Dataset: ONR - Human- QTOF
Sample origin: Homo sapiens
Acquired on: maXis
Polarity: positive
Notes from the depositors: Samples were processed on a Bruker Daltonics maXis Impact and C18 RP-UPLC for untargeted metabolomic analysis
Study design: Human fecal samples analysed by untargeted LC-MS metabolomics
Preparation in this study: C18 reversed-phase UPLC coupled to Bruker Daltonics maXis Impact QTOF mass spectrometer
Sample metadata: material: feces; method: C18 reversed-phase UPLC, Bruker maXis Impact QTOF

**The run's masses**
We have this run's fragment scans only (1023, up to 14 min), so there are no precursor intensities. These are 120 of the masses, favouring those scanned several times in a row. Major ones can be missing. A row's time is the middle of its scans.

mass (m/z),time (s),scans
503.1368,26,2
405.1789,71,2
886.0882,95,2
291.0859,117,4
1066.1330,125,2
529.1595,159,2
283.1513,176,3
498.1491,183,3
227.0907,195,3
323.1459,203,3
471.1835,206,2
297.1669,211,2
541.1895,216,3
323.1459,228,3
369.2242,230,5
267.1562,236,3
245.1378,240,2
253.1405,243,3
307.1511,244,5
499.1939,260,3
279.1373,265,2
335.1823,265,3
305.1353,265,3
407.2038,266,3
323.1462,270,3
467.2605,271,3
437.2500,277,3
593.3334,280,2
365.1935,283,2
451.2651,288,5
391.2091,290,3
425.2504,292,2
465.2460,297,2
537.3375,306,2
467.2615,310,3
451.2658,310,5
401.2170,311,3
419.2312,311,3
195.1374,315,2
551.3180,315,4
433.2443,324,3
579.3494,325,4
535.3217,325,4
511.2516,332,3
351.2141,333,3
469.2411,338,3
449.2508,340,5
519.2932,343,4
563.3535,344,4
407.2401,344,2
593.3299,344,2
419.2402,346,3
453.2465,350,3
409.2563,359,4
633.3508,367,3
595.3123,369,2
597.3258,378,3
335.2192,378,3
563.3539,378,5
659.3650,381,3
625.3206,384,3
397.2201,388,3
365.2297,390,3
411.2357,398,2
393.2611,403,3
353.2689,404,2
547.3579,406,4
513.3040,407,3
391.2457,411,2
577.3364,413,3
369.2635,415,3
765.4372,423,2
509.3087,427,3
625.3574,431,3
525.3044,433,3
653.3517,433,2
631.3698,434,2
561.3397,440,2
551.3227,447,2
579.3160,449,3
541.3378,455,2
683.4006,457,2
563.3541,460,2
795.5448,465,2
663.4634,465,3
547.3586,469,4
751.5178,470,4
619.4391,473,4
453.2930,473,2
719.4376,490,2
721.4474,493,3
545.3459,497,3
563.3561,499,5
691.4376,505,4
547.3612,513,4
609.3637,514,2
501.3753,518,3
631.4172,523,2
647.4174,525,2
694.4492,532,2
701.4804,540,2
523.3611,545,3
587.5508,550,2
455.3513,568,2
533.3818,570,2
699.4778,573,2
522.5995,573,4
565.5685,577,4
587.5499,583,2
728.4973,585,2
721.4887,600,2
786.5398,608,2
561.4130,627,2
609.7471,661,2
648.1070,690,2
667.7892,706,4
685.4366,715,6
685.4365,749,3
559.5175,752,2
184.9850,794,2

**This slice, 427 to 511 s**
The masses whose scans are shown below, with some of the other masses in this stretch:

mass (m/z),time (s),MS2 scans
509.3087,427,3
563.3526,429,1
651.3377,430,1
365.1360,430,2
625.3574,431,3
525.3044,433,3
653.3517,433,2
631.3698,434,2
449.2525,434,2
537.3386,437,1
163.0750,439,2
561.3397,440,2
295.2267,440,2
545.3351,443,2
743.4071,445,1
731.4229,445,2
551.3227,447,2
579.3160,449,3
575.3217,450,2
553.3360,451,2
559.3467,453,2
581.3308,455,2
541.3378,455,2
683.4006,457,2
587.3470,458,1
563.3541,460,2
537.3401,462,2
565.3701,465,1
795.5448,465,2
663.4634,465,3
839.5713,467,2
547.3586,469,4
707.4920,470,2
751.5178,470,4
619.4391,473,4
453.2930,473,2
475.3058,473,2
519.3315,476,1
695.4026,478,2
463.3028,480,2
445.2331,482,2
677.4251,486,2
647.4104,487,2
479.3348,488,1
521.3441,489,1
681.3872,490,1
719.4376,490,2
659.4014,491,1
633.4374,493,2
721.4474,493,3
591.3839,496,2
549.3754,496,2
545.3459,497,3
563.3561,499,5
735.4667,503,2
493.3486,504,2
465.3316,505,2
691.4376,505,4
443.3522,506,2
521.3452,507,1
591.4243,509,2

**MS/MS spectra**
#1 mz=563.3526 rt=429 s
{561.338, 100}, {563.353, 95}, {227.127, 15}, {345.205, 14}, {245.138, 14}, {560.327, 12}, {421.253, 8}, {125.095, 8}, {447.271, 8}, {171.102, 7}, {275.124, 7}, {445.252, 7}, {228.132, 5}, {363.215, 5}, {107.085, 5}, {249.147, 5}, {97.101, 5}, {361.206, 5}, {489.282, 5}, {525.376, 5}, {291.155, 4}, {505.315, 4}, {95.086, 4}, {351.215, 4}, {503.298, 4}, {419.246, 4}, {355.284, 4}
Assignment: By mass alone: 171.102 C9H15O3+, 107.085 C8H11+. No formula scored well. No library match.

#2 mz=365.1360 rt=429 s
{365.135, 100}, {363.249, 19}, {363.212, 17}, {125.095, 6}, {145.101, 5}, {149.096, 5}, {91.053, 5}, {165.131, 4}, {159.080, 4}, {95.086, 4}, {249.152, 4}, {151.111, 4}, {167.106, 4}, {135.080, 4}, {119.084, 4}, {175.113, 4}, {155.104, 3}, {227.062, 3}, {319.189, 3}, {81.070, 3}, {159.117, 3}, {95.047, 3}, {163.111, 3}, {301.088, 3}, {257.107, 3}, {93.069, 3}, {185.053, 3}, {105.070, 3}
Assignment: Best ion formula, uncertain: C20H22NaO5+.

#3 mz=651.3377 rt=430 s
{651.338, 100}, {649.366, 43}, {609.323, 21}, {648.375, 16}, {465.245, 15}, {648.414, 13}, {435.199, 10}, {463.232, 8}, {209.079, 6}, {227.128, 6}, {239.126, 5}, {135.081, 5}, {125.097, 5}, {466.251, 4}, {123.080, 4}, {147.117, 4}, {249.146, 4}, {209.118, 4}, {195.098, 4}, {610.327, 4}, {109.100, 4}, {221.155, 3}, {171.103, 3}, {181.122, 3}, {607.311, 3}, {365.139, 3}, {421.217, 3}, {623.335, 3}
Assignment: By mass alone: 147.117 C11H15+. No formula scored well. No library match.

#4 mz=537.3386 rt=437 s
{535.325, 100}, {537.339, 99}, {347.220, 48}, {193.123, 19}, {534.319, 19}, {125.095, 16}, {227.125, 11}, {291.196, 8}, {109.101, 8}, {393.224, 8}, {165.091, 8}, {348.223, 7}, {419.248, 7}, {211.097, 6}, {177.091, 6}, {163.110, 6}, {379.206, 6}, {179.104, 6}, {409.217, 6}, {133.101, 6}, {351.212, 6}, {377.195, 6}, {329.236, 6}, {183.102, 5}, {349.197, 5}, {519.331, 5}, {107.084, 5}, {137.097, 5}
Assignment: Best ion formula, uncertain: C28H50NaO8+.

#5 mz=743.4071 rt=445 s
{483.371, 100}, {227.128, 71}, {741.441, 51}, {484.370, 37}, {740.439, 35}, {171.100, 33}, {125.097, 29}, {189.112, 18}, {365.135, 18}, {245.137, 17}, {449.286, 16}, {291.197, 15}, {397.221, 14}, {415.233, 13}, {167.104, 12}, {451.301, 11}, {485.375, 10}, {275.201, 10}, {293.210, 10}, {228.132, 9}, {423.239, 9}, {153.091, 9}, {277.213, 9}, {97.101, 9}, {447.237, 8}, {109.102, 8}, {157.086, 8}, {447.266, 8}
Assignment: By mass alone: 157.086 C8H13O3+, 97.101 C7H13+. No formula scored well. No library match.

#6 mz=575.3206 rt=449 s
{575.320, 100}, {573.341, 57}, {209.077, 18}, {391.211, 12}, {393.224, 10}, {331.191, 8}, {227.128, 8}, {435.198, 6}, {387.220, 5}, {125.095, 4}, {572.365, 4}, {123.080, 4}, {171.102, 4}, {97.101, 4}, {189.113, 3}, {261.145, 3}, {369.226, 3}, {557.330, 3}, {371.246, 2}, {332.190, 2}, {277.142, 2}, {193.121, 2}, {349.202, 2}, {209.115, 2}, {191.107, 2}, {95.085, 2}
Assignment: By mass alone: 171.102 C9H15O3+, 123.080 C8H11O+, 97.101 C7H13+. No formula scored well. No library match.

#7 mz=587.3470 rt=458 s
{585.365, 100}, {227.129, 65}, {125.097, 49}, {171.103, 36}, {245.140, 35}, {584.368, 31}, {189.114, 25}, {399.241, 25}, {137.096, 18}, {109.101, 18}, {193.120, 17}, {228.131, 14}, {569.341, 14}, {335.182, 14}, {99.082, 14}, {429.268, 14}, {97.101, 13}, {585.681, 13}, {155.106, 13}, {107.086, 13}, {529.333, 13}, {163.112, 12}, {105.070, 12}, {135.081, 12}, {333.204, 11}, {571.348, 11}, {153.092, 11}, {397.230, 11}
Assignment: By mass alone: 163.112 C11H15O+, 137.096 C9H13O+, 109.101 C8H13+, 107.086 C8H11+, 105.070 C8H9+, 97.101 C7H13+. No formula scored well. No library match.

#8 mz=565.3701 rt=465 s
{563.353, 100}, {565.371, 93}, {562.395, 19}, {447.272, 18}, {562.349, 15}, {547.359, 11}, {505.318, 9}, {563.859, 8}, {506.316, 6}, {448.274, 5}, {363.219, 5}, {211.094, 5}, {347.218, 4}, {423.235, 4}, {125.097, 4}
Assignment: Precursor loses H2O to 547.359. Ranked ion formulas (unconfirmed): C30H54NaO8+, score 0.52. The first would be C30H54O8 as [M+Na]+. Assuming C30H54NaO8+: peaks explained: 547.359 C30H52NaO7+, 447.272 C24H40NaO6+, 423.235 C21H36NaO7+, 347.218 C19H32NaO4+, 211.094 C9H16NaO4+. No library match.

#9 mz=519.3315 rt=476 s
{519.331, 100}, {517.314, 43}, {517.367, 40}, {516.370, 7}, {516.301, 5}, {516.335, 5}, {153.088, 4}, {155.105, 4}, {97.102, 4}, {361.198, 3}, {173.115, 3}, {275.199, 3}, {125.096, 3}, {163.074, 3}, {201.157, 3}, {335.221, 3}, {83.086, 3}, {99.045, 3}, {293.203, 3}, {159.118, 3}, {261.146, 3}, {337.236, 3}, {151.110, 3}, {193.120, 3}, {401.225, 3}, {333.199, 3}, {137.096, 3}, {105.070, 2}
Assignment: Best ion formula, uncertain: C30H47O7+. This spectrum alone may not be enough to confirm it.

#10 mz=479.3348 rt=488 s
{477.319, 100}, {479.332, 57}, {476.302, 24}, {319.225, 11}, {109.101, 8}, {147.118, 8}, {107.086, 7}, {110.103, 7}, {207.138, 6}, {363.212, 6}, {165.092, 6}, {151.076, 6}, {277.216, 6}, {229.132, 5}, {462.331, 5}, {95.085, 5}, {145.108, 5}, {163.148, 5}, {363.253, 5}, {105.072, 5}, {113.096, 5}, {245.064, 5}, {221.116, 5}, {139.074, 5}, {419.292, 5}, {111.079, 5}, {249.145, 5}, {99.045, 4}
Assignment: By mass alone: 151.076 C9H11O2+, 145.108 C5H13N4O+, 109.101 C8H13+, 107.086 C8H11+, 95.085 C7H11+. No formula scored well. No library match.

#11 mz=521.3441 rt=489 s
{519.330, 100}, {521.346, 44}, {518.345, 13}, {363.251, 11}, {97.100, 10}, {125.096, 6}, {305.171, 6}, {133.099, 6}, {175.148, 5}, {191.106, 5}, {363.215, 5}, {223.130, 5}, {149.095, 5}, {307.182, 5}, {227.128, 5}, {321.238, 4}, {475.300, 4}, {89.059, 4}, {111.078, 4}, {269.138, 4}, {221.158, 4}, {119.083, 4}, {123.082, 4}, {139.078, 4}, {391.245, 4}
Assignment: By mass alone: 125.096 C8H13O+. Ranked ion formulas (unconfirmed): C28H50NaO7+, score 0.15. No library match.

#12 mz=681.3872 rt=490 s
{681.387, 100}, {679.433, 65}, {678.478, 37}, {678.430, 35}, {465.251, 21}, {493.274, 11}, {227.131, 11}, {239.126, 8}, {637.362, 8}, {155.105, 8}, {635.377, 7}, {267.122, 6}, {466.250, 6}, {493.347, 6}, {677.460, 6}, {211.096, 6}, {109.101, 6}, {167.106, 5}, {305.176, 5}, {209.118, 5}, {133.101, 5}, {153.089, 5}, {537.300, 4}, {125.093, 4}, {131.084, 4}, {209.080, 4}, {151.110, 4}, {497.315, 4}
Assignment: By mass alone: 133.101 C10H13+, 109.101 C8H13+. No formula scored well. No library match.

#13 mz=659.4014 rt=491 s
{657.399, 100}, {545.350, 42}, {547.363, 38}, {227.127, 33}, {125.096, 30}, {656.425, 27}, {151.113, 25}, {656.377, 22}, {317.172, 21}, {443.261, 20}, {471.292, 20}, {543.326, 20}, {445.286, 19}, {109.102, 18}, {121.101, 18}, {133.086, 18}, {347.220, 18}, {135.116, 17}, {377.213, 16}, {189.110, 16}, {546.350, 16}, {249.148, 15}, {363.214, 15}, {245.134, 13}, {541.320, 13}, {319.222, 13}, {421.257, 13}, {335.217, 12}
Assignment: By mass alone: 135.116 C10H15+, 133.086 C6H13O3+, 125.096 C8H13O+, 121.101 C9H13+. No formula scored well. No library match.

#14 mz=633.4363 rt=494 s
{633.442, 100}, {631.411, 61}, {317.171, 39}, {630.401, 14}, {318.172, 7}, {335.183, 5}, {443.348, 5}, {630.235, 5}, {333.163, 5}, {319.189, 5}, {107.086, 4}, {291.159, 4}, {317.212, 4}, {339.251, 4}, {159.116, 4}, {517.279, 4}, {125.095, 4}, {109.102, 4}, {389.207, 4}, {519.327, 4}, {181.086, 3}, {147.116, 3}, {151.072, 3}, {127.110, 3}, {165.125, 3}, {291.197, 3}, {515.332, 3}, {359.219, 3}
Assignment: By mass alone: 159.116 C12H15+, 147.116 C11H15+, 109.102 C8H13+. No formula scored well. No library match.

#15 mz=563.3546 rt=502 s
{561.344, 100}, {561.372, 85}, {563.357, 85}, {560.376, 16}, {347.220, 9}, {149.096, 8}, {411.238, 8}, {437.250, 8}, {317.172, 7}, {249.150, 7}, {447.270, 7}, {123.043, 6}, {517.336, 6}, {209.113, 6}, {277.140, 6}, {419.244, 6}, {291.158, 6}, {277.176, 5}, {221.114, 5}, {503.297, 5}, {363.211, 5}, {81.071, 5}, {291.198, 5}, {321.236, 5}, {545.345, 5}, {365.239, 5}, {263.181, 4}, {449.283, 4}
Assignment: Best ion formula, uncertain: C30H52NaO8+.

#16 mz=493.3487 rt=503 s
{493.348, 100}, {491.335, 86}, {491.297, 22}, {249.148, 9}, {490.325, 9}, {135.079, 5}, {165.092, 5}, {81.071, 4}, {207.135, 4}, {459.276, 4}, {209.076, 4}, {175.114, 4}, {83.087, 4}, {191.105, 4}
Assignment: Best ion formula, uncertain: C27H50NaO6+. This scan alone may not settle the call.

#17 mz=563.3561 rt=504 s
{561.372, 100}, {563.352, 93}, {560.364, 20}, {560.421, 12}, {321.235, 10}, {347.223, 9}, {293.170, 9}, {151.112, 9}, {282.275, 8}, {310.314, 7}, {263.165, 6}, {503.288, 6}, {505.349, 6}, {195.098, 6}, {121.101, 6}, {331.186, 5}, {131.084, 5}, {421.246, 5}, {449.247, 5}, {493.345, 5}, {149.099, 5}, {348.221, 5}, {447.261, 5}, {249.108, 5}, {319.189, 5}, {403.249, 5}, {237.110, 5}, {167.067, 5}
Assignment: By mass alone: 151.112 C10H15O+, 121.101 C9H13+. No formula scored well. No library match.

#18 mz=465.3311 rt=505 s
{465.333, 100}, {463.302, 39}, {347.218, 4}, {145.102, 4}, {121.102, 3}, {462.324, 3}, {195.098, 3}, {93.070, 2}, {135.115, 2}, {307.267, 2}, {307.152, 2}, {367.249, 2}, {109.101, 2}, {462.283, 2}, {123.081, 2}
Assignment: Composition C29H46NaO3+; not identified further. This ion alone may not settle the call.

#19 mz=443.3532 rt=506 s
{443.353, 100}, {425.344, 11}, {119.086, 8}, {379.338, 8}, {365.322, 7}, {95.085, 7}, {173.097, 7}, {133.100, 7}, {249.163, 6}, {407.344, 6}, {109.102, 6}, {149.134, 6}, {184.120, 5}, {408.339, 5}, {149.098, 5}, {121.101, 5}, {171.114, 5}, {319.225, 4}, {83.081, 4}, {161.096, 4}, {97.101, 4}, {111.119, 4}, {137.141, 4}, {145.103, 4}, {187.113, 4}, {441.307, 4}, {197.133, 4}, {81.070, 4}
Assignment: Composition C29H47O3+; not identified further. This scan alone may not settle the call.

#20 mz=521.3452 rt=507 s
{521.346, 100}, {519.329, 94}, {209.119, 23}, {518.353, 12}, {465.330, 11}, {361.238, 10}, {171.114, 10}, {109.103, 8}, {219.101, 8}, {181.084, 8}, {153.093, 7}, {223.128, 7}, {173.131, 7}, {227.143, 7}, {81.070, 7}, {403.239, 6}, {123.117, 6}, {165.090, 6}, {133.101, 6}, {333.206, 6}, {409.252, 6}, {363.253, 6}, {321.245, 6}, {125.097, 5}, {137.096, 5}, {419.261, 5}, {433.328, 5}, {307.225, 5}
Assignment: By mass alone: 137.096 C9H13O+, 133.101 C10H13+, 123.117 C9H15+, 81.070 C6H9+. No formula scored well. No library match.

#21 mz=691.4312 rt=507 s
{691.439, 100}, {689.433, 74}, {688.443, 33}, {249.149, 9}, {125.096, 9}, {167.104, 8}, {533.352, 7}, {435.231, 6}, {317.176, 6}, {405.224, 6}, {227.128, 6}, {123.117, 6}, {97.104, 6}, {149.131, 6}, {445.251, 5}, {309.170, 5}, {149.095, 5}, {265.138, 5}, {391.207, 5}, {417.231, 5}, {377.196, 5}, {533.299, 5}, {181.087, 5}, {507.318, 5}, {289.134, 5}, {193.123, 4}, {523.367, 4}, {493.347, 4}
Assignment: By mass alone: 123.117 C9H15+. No formula scored well. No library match.

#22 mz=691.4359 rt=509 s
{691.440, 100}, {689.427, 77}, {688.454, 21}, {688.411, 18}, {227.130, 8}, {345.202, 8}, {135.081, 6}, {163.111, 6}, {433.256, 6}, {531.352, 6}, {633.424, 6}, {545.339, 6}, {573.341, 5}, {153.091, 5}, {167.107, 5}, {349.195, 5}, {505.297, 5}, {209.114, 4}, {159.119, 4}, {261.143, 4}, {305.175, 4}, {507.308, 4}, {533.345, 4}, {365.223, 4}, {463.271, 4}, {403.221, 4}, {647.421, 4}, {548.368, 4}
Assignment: By mass alone: 153.091 C9H13O2+, 135.081 C9H11O+. No formula scored well. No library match.

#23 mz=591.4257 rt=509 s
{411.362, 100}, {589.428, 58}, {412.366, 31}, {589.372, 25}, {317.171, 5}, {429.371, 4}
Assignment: Likely formula C35H58O7 ([M+H]+, ion C35H59O7+).

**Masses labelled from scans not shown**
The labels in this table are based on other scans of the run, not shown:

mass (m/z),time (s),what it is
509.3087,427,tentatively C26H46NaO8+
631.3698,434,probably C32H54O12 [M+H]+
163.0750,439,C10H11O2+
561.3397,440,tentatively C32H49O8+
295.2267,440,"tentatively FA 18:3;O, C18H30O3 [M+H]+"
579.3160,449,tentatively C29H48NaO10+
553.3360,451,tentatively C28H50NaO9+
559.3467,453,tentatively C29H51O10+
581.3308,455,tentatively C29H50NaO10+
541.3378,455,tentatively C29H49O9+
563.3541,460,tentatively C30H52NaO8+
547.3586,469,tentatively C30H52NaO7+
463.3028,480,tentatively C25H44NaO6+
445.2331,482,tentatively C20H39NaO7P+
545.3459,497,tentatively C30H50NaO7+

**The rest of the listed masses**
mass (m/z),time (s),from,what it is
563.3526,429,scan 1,unknown
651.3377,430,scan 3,unknown
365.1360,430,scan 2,tentatively C20H22NaO5+
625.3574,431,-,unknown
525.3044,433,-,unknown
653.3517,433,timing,probably [M+Na]+ of the molecule that gives 631.3698 (C32H54O12)
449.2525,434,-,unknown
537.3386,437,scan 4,tentatively C28H50NaO8+
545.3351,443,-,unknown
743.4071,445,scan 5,unknown
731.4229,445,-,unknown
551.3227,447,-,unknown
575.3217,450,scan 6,unknown
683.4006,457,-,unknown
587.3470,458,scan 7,unknown
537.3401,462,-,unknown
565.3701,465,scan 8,unknown
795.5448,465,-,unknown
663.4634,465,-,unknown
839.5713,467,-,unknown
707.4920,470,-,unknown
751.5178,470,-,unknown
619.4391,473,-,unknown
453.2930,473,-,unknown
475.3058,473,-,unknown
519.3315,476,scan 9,tentatively C30H47O7+
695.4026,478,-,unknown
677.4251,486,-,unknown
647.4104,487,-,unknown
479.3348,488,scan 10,unknown
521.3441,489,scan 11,unknown
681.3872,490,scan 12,unknown
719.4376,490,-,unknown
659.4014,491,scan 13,unknown
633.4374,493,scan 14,unknown
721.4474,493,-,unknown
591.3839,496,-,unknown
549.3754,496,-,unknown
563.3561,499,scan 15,tentatively C30H52NaO8+
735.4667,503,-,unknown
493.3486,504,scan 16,tentatively C27H50NaO6+
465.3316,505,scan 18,probably C29H46NaO3+
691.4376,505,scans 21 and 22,unknown
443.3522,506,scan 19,probably C29H47O3+
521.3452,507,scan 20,unknown
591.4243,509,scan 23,probably C35H58O7 [M+H]+

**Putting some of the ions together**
- At 434 s, 2 masses probably come from one molecule, C32H54O12: 631.3698 [M+H]+ and 653.3517 [M+Na]+.